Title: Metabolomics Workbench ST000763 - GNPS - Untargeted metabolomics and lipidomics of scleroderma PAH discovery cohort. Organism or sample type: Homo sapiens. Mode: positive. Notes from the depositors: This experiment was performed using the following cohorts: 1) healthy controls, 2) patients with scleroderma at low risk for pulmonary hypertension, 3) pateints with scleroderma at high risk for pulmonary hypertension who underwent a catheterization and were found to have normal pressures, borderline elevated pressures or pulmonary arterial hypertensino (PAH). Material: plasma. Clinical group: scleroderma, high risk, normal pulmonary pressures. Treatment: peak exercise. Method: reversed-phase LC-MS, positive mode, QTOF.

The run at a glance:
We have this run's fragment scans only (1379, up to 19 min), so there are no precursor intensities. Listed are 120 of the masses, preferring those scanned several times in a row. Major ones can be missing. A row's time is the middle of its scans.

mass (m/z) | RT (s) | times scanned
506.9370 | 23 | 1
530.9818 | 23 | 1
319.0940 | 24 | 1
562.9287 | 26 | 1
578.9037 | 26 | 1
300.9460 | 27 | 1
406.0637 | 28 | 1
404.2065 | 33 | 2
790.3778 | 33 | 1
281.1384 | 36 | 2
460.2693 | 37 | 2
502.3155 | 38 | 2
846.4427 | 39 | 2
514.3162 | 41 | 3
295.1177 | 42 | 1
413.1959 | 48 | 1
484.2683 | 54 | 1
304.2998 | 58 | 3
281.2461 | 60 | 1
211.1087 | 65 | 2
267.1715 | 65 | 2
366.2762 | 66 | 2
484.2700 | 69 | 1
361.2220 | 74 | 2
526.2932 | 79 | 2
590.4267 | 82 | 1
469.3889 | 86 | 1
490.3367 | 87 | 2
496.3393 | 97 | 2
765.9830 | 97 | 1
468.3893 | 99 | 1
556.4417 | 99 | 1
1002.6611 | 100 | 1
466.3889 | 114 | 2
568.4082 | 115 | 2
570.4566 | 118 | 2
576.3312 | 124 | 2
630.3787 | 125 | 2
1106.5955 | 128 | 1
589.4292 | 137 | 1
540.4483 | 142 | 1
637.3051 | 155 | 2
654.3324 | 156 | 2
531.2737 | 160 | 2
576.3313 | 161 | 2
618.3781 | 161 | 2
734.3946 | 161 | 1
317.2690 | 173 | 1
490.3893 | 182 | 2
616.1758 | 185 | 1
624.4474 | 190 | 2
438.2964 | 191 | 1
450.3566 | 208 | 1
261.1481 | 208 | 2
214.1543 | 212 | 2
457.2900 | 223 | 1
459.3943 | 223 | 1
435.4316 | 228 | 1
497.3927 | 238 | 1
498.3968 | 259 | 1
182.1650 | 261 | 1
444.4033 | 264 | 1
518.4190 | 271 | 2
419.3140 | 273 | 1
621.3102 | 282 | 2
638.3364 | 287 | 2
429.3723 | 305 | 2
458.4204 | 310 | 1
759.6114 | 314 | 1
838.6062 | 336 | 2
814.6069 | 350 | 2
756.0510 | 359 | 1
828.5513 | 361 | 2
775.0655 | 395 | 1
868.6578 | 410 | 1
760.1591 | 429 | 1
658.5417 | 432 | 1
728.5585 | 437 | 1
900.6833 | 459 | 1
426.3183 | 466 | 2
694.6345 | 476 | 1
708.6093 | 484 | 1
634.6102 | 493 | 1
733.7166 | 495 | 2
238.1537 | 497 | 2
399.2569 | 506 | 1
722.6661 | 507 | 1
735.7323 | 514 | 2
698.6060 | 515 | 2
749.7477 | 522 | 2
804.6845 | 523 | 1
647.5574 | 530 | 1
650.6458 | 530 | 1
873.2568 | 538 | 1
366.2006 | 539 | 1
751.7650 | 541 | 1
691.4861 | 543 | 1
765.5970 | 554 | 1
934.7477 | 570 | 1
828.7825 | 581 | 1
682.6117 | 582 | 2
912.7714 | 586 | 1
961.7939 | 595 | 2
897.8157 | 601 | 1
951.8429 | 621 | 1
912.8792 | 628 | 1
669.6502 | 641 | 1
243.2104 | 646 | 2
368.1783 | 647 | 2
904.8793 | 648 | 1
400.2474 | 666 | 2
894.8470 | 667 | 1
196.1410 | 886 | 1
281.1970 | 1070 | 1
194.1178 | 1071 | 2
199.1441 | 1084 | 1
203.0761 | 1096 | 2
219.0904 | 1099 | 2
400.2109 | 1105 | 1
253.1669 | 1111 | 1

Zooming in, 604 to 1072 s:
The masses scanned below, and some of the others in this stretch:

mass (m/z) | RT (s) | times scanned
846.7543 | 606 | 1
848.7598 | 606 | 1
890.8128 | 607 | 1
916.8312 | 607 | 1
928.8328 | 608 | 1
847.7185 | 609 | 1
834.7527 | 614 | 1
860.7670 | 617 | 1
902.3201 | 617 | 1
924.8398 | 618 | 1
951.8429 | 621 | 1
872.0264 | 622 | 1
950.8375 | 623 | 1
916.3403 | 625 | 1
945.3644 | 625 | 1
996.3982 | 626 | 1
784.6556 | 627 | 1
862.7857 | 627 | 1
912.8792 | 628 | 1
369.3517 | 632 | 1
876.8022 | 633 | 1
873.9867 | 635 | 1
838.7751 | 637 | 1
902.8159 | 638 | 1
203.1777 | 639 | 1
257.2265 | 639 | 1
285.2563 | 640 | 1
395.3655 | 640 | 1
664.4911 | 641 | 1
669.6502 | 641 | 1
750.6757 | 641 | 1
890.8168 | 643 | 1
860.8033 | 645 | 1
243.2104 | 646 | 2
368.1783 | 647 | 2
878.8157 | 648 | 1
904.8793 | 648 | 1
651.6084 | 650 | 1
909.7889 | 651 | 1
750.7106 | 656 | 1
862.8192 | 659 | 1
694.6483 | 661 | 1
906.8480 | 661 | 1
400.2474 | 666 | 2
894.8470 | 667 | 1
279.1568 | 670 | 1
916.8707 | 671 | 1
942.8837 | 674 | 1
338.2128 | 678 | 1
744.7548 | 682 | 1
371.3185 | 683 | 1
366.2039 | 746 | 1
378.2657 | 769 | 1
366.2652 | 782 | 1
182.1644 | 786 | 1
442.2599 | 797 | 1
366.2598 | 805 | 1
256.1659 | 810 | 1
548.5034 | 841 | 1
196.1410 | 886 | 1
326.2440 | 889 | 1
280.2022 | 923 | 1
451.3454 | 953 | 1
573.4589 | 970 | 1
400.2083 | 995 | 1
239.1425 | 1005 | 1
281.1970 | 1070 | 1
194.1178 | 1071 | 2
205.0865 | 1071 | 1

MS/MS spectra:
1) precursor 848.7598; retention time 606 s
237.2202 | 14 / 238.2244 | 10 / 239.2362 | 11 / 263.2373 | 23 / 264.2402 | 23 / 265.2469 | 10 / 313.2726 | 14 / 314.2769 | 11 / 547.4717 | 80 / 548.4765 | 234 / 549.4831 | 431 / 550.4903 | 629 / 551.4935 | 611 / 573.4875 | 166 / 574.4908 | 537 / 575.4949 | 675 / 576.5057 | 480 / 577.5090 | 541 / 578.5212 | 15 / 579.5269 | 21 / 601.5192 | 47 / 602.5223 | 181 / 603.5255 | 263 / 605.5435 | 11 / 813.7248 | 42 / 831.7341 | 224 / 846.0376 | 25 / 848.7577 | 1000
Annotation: Composition C53H100NO6+; not identified further. What was isolated is the M+2 isotope of that ion.

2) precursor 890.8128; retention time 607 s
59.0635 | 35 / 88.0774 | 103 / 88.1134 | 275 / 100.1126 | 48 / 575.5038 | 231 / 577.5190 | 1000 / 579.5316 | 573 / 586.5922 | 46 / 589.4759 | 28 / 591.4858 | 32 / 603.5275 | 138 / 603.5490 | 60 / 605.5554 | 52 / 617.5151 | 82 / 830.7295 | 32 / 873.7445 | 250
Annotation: Composition C56H108NO6+; not identified further. (p = 0.95). Likely class: Glycerolipids. A better scan would help confirm this.
Peak assignments: 586.5922 C40H76NO+; 579.5316 C37H71O4+; 577.5190 C37H69O4+; 575.5038 C37H67O4+

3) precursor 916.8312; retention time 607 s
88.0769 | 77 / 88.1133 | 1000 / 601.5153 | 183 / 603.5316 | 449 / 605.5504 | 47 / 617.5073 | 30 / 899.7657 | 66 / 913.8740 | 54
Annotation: Composition C58H110NO6+; not identified further. A better scan would help confirm this.

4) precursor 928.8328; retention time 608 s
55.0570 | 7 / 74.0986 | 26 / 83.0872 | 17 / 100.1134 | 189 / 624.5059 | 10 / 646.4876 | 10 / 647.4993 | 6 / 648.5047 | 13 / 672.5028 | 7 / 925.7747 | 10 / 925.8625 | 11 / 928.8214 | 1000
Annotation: Best ion formula, uncertain: C59H110NO6+. A better scan would help confirm this.

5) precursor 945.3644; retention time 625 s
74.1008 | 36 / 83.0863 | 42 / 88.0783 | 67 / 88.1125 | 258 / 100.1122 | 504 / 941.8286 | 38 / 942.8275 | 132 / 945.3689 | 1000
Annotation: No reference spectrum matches. Formula: undetermined. Small ions: 100.1122 C6H14N+, 88.1125 C5H14N+, 83.0863 C6H11+.

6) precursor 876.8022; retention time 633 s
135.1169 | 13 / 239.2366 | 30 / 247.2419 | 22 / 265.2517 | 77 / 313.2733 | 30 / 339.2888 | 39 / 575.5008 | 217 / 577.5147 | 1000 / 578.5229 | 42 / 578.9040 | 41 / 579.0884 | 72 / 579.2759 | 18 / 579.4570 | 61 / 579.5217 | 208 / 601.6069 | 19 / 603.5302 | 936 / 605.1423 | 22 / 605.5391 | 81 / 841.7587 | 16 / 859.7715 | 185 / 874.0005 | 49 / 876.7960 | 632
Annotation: Composition C55H106NO6+; not identified further. A better scan would help confirm this.

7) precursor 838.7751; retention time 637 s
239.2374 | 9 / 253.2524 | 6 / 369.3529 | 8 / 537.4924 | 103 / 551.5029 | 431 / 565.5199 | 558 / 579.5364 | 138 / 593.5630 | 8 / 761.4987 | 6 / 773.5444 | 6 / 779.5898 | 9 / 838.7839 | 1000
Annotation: Best ion formula, uncertain: C52H102NO6+.

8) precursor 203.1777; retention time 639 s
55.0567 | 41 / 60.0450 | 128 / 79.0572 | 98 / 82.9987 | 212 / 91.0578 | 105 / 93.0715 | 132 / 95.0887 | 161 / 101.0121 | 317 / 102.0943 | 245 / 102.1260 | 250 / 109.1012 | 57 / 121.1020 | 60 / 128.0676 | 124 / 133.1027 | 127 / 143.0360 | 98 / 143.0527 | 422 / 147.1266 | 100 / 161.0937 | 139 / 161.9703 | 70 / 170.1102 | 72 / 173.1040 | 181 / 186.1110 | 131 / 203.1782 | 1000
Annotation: Possibly a dimer of the ion at 102.0943. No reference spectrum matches. Formula: undetermined. Small ions: 109.1012 C8H13+, 60.0450 C2H6NO+.

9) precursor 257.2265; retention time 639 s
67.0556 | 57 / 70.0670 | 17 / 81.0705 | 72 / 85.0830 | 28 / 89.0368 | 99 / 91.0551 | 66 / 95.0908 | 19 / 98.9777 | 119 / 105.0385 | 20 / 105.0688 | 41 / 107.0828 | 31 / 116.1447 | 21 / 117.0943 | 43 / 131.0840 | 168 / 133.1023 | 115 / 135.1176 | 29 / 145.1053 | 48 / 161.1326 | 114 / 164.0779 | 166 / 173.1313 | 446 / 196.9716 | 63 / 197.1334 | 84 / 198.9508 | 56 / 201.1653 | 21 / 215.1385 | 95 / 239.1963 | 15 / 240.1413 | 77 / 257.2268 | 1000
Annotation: Composition C19H29+; not identified further. A better scan would help confirm this.

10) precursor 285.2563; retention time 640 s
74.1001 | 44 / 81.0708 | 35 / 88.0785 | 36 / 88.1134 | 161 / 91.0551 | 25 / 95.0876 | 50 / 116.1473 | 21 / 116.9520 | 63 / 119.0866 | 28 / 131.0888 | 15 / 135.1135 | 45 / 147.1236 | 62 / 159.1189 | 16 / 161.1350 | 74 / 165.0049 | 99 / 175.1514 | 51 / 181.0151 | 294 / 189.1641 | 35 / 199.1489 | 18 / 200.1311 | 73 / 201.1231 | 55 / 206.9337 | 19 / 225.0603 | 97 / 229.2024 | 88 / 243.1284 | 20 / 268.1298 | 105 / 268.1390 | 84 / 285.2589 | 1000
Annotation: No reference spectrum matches. Formula: undetermined. Small ions: 81.0708 C6H9+.

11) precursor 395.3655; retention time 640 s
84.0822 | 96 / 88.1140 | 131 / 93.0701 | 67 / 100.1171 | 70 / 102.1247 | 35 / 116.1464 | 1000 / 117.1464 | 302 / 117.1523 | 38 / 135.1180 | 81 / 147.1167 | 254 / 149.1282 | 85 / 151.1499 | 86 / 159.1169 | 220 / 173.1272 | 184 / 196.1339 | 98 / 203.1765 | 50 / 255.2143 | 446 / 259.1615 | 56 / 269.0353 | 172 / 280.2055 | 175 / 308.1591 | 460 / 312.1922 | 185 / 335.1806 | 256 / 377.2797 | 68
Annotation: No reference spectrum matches. Formula: undetermined. Small ions: 159.1169 C12H15+, 149.1282 C6H17N2O2+, 147.1167 C11H15+, 93.0701 C7H9+.

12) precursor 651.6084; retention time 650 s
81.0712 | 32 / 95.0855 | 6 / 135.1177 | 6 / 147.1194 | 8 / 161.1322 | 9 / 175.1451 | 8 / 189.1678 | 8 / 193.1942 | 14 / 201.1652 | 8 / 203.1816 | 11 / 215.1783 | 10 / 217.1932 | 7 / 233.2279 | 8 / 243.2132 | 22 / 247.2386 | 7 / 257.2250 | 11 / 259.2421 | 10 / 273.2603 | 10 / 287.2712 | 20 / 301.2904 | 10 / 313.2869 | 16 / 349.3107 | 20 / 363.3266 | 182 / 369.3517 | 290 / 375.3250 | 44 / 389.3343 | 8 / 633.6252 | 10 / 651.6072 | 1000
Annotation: A weak lead: CE 18:1, C45H78O2, [M+H]+. (p = 0.60).
Peak assignments: 651.6072 precursor; 375.3250 C25H43O2+; 369.3517 C27H45+; 363.3266 C24H43O2+; 349.3107 C23H41O2+; 193.1942 C14H25+

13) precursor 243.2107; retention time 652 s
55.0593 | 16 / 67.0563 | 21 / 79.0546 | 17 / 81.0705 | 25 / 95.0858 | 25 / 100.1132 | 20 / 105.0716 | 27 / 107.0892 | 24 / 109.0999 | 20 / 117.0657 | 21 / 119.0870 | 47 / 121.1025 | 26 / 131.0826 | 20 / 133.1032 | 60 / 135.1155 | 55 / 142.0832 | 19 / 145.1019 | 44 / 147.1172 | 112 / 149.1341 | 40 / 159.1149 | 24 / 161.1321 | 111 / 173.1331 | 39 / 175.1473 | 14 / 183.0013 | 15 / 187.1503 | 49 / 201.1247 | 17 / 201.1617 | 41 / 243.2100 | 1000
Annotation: Composition C18H27+; not identified further. A better scan would help confirm this.

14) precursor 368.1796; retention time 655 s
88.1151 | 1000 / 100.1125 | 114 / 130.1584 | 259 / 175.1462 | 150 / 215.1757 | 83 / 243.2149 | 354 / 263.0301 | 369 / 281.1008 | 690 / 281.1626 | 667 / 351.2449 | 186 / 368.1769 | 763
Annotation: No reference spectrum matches. Formula: undetermined. Small ions: 130.1584 C8H20N+, 100.1125 C6H14N+.

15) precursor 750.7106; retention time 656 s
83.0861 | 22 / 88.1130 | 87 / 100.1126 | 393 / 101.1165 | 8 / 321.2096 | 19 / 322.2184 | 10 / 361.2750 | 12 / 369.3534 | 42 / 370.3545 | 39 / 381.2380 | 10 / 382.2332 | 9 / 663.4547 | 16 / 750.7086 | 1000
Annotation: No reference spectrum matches. Formula: undetermined. Small ions: 100.1126 C6H14N+, 88.1130 C5H14N+, 83.0861 C6H11+.

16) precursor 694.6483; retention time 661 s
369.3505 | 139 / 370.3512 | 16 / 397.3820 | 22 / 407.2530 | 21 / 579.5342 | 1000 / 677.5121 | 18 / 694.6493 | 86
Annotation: Composition C47H84NO2+; not identified further. (p = 0.98). Likely class: Steroids and steroid derivatives. A better scan would help confirm this.
Peak assignments: 694.6493 precursor; 579.5342 C40H69NO+•; 369.3505 C27H45+

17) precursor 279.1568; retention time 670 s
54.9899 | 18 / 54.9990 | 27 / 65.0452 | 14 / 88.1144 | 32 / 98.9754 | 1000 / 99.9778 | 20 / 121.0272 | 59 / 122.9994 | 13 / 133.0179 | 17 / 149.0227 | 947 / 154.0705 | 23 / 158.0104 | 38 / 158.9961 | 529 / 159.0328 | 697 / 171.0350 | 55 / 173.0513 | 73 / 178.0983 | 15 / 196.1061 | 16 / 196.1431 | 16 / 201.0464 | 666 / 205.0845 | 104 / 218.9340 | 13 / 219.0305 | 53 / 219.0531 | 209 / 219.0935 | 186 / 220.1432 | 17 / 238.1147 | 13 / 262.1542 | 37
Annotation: Reads as calcium adduct ion (CaC10H27N2O4+). (p = 0.73)

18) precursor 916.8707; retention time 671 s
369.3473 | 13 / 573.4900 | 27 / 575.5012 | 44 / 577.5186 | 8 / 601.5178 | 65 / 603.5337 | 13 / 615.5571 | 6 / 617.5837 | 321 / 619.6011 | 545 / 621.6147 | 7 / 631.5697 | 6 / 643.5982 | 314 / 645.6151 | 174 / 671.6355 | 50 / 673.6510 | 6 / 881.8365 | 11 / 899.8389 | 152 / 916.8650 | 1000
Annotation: Best ion formula, uncertain: C59H114NO5+.
Peak assignments: 916.8650 precursor; 899.8389 C59H111O5+ (loss of NH3); 671.6355 C45H83O3+; 645.6151 C43H81O3+; 619.6011 C41H79O3+; 617.5837 C41H77O3+; 575.5012 C37H67O4+

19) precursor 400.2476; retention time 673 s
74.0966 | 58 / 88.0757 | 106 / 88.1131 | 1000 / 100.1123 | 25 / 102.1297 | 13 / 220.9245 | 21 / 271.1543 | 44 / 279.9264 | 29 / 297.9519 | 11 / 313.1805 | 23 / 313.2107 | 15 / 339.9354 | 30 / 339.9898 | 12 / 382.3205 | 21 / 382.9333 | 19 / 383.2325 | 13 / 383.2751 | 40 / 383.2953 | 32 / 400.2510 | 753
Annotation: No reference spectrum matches. Formula: undetermined. Small ions: 88.0757 C4H10NO+, 74.0966 C4H12N+.

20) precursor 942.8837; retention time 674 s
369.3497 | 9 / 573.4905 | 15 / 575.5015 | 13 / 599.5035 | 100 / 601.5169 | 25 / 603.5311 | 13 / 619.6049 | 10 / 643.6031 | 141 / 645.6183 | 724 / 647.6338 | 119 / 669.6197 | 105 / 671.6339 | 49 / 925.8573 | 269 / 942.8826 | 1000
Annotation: Best ion formula, uncertain: C61H116NO5+.
Peak assignments: 942.8826 precursor; 925.8573 C61H113O5+ (loss of NH3); 671.6339 C45H83O3+; 669.6197 C45H81O3+; 647.6338 C43H83O3+; 645.6183 C43H81O3+; 643.6031 C43H79O3+

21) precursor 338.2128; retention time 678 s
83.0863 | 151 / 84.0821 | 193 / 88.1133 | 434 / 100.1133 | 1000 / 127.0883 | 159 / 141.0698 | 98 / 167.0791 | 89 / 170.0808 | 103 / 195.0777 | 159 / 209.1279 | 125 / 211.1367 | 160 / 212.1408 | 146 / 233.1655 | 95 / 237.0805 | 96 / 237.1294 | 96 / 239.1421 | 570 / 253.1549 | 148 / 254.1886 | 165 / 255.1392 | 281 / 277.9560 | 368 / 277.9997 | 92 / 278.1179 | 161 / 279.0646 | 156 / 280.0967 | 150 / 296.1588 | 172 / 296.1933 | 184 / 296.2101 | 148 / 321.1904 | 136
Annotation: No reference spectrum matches. Formula: undetermined. Small ions: 141.0698 C11H9+, 83.0863 C6H11+.

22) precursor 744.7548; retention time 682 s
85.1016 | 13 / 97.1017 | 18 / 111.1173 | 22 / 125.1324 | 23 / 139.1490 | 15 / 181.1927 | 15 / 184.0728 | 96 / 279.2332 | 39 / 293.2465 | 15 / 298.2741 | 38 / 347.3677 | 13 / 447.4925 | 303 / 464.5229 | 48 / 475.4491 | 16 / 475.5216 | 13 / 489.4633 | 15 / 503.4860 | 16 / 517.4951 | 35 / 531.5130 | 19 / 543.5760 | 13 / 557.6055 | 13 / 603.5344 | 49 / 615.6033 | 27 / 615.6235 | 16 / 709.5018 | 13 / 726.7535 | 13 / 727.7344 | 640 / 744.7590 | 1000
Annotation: C50H98NO2+; most likely C50H94O2 as [M+NH4]+. No structure assigned. (p = 0.80).
Peak assignments: 744.7590 precursor; 727.7344 C50H95O2+ (loss of NH3); 517.4951 C35H65O2+; 447.4925 C32H63+; 298.2741 C18H36NO2+; 279.2332 C18H31O2+
Possible structures for C50H94O2 [M+NH4]+ (probability): dotriacontyl (9Z,12Z,15Z)-octadeca-9,12,15-trienoate, CCC=CCC=CCC=CCCCCCCCC(=O)OCCCCCCCCCCCCCCCCCCCCCCCCCCCCCCCC 28%; CCC=CCC=CCC=CCCCCCCCC(=O)OCCCCCCCCCCCCCCCCCCCCCCCCCCCCC(C)CC 8%; CCC=CCC=CCC=CCCCCCCCC(=O)OCCCCCCCCCCCCCCCCCCCCCCCCCCCCCC(C)C 7%; not listed 57%

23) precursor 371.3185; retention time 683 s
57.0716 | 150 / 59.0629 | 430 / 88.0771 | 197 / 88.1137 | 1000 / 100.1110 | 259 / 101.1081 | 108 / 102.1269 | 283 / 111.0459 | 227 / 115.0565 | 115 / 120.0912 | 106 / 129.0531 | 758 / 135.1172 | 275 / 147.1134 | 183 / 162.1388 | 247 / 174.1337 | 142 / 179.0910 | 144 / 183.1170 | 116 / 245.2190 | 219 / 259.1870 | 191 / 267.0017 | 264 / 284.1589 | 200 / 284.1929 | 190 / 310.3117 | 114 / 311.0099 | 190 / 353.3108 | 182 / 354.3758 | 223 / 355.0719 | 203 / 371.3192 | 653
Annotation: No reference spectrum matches. Formula: undetermined. Small ions: 135.1172 C10H15+, 102.1269 C6H16N+, 101.1081 C5H13N2+.

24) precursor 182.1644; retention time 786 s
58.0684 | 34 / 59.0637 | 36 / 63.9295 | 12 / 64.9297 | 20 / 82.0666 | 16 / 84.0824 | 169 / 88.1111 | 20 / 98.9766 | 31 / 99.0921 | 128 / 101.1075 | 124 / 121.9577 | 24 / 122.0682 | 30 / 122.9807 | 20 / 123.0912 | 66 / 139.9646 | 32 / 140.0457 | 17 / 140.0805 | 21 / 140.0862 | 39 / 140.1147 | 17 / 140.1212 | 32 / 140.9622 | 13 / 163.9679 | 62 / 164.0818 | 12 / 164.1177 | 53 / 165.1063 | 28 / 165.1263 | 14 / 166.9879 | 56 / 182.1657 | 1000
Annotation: Best ion formula, uncertain: C10H20N3+. Another ion of the same compound would help confirm this.

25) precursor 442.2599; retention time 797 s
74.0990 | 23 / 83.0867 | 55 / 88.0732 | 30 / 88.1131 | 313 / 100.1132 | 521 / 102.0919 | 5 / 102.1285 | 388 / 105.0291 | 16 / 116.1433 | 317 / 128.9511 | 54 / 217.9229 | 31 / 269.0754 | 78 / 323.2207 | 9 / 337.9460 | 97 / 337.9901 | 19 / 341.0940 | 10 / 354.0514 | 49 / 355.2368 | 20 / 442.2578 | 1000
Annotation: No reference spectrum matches. Formula: undetermined. Small ions: 116.1433 C7H18N+, 102.1285 C6H16N+.

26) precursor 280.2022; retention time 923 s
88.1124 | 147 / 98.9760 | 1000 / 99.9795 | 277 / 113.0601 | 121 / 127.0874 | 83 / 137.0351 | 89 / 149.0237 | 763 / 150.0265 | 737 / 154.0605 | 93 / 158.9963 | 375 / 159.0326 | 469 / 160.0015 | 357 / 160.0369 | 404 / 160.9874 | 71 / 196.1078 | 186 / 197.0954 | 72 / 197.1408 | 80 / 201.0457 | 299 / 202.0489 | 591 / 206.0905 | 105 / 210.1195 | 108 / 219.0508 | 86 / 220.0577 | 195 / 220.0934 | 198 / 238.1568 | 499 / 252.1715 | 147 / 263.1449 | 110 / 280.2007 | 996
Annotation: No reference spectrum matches. Formula: undetermined. Losses from the precursor: C2H4 to 252.1715. Small ions: 154.0605 C6H8N3O2+, 127.0874 C6H11N2O+, 113.0601 C6H9O2+, 88.1124 C5H14N+.

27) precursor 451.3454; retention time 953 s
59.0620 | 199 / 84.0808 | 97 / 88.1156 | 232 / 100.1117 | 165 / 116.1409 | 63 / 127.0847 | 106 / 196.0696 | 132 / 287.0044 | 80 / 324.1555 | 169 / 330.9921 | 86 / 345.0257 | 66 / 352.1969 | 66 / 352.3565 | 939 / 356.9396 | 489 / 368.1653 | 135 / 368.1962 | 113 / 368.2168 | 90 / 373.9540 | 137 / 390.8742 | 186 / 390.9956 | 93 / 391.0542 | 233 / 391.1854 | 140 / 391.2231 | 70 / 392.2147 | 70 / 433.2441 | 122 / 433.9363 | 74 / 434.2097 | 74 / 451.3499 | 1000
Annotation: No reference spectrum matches. Formula: undetermined. Small ions: 100.1117 C6H14N+, 84.0808 C5H10N+.

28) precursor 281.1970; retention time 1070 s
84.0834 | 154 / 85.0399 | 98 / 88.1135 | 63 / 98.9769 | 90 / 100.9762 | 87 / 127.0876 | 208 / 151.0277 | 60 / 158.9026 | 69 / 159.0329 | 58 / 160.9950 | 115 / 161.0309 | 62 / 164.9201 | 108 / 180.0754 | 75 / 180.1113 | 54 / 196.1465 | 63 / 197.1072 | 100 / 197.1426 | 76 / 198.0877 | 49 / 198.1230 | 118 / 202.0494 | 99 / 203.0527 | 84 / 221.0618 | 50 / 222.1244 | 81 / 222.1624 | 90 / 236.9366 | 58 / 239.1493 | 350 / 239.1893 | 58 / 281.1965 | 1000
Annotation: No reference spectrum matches. Formula: undetermined. Losses from the precursor: C3H6 to 239.1493, C3H9N to 222.1244. Small ions: 85.0399 C3H5N2O+.

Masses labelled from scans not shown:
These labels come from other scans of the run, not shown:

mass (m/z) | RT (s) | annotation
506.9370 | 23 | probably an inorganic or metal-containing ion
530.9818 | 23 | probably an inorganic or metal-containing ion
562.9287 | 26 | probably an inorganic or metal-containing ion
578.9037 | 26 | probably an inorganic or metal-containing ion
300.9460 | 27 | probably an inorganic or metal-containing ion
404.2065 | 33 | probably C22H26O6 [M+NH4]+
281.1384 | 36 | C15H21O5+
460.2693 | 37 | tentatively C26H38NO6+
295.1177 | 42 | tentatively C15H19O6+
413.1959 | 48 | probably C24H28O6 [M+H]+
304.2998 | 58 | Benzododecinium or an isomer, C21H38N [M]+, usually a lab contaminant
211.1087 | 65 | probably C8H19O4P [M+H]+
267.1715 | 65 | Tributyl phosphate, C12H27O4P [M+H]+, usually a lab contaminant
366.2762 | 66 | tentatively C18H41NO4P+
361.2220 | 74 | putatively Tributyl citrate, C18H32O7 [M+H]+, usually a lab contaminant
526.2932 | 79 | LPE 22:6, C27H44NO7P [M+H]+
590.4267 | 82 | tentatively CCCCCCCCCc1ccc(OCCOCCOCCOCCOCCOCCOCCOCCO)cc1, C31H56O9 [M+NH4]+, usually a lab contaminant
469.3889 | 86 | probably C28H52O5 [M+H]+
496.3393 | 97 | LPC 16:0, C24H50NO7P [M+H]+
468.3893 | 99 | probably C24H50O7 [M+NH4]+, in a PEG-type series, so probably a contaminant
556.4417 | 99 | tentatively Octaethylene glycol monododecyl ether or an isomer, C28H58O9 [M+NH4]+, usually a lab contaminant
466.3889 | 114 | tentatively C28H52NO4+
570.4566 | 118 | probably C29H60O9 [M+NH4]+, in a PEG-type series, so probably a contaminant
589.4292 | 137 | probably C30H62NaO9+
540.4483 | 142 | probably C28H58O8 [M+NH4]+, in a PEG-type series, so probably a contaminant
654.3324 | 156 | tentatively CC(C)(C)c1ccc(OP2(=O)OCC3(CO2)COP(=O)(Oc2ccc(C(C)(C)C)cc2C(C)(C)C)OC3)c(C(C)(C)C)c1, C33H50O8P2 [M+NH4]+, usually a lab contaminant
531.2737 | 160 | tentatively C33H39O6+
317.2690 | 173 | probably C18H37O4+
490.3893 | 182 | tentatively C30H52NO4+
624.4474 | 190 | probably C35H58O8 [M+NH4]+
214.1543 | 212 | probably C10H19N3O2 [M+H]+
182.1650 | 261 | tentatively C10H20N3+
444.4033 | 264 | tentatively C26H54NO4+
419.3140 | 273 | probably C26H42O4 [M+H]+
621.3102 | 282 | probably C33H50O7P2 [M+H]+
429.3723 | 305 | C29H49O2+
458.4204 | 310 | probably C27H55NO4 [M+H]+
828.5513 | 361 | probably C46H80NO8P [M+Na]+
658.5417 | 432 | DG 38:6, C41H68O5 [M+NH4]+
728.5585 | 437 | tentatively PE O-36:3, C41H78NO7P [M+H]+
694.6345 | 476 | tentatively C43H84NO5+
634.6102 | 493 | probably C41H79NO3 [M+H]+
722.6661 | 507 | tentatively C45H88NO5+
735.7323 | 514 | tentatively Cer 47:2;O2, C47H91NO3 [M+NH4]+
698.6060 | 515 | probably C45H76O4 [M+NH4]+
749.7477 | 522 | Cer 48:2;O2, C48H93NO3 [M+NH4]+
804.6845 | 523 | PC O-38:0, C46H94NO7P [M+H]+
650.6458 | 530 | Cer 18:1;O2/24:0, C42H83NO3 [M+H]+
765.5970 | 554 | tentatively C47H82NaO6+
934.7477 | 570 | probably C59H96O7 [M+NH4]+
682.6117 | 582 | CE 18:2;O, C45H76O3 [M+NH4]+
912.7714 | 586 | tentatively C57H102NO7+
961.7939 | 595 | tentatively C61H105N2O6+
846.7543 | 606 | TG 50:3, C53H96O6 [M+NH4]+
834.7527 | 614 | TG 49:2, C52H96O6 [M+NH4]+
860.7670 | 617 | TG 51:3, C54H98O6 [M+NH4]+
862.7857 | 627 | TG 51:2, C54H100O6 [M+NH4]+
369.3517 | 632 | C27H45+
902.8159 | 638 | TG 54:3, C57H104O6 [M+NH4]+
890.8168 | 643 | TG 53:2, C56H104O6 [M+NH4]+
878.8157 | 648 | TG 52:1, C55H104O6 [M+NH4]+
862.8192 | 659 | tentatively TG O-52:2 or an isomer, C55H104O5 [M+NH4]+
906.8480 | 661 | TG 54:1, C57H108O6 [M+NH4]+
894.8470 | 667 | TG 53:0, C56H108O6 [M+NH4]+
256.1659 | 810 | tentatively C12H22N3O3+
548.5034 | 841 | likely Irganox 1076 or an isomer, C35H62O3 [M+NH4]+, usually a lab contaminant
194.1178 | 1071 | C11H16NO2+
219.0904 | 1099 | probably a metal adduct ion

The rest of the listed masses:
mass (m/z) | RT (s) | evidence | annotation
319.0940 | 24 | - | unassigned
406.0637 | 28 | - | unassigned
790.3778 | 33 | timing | probably [2M+NH4]+ of the molecule that gives 404.2065 (C22H26O6)
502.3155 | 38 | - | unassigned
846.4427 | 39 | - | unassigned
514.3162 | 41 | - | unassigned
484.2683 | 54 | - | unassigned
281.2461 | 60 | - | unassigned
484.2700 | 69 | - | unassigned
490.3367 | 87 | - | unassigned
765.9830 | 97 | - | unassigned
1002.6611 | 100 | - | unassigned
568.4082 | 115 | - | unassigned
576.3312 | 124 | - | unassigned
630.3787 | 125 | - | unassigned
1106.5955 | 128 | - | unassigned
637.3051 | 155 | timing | probably [M+H]+ of the molecule that gives 654.3324 (C33H50O8P2), usually a lab contaminant
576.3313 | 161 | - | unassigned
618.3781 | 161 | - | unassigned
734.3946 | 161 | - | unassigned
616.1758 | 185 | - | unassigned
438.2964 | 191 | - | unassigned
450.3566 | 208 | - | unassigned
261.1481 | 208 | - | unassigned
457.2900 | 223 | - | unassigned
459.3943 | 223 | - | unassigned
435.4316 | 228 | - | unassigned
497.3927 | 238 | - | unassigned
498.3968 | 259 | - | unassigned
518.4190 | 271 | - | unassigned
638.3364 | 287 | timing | probably [M+NH4]+ of the molecule that gives 621.3102 (C33H50O7P2)
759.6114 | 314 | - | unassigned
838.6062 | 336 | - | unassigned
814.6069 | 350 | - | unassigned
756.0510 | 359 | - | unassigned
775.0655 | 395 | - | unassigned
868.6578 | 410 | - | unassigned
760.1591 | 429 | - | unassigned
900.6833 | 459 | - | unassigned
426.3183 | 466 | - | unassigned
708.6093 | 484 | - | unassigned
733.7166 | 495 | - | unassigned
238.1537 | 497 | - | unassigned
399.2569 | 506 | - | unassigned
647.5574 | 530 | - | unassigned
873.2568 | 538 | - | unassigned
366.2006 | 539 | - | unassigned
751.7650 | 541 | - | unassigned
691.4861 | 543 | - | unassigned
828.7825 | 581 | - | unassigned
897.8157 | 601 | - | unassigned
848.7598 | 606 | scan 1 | perhaps an isotope peak of C53H100NO6+
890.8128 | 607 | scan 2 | probably C56H108NO6+
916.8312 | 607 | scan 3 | probably C58H110NO6+
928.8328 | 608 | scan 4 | tentatively C59H110NO6+
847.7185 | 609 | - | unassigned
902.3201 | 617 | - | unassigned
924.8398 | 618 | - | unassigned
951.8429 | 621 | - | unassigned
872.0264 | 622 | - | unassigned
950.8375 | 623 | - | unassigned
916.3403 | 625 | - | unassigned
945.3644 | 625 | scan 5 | unassigned
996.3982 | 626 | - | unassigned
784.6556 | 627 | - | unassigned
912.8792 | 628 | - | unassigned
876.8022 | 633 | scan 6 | probably C55H106NO6+
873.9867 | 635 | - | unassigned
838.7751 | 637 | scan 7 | perhaps an isotope peak of C52H102NO6+
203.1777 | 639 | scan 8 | unassigned
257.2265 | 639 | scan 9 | probably C19H29+
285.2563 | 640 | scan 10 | unassigned
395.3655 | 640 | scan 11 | unassigned
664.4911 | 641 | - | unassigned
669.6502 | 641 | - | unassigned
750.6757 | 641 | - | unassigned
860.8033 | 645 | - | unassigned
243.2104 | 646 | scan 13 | probably C18H27+
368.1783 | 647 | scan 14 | unassigned
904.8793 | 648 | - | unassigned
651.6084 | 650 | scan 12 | tentatively CE 18:1, C45H78O2 [M+H]+
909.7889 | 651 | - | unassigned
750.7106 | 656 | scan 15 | unassigned
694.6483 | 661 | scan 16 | probably C47H84NO2+
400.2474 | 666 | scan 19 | unassigned
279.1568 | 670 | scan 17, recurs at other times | probably a calcium adduct ion (perhaps background, or a peak's tail)
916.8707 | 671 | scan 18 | tentatively C59H114NO5+
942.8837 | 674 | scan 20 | tentatively C61H116NO5+
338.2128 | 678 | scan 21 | unassigned
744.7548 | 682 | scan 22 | probably C50H94O2 [M+NH4]+
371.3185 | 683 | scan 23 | unassigned
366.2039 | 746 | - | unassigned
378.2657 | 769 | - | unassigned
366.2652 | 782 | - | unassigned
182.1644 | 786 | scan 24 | tentatively C10H20N3+
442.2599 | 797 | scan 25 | unassigned
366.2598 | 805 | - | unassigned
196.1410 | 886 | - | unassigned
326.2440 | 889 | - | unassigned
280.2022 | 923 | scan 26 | unassigned
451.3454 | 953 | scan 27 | unassigned
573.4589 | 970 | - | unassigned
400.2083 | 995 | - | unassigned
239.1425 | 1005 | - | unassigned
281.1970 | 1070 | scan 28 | unassigned
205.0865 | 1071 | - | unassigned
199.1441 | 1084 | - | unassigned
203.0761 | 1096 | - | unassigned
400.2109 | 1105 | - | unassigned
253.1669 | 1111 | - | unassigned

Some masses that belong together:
- At 33 s, 2 masses probably come from one molecule, C22H26O6: 404.2065 [M+NH4]+ and 790.3778 [2M+NH4]+.
- At 156 s, 2 masses probably come from one molecule, tentatively CC(C)(C)c1ccc(OP2(=O)OCC3(CO2)COP(=O)(Oc2ccc(C(C)(C)C)cc2C(C)(C)C)OC3)c(C(C)(C)C)c1 (C33H50O8P2), usually a lab contaminant: 654.3324 [M+NH4]+ and 637.3051 [M+H]+.
- At 282 s, 2 masses probably come from one molecule, C33H50O7P2: 621.3102 [M+H]+ and 638.3364 [M+NH4]+.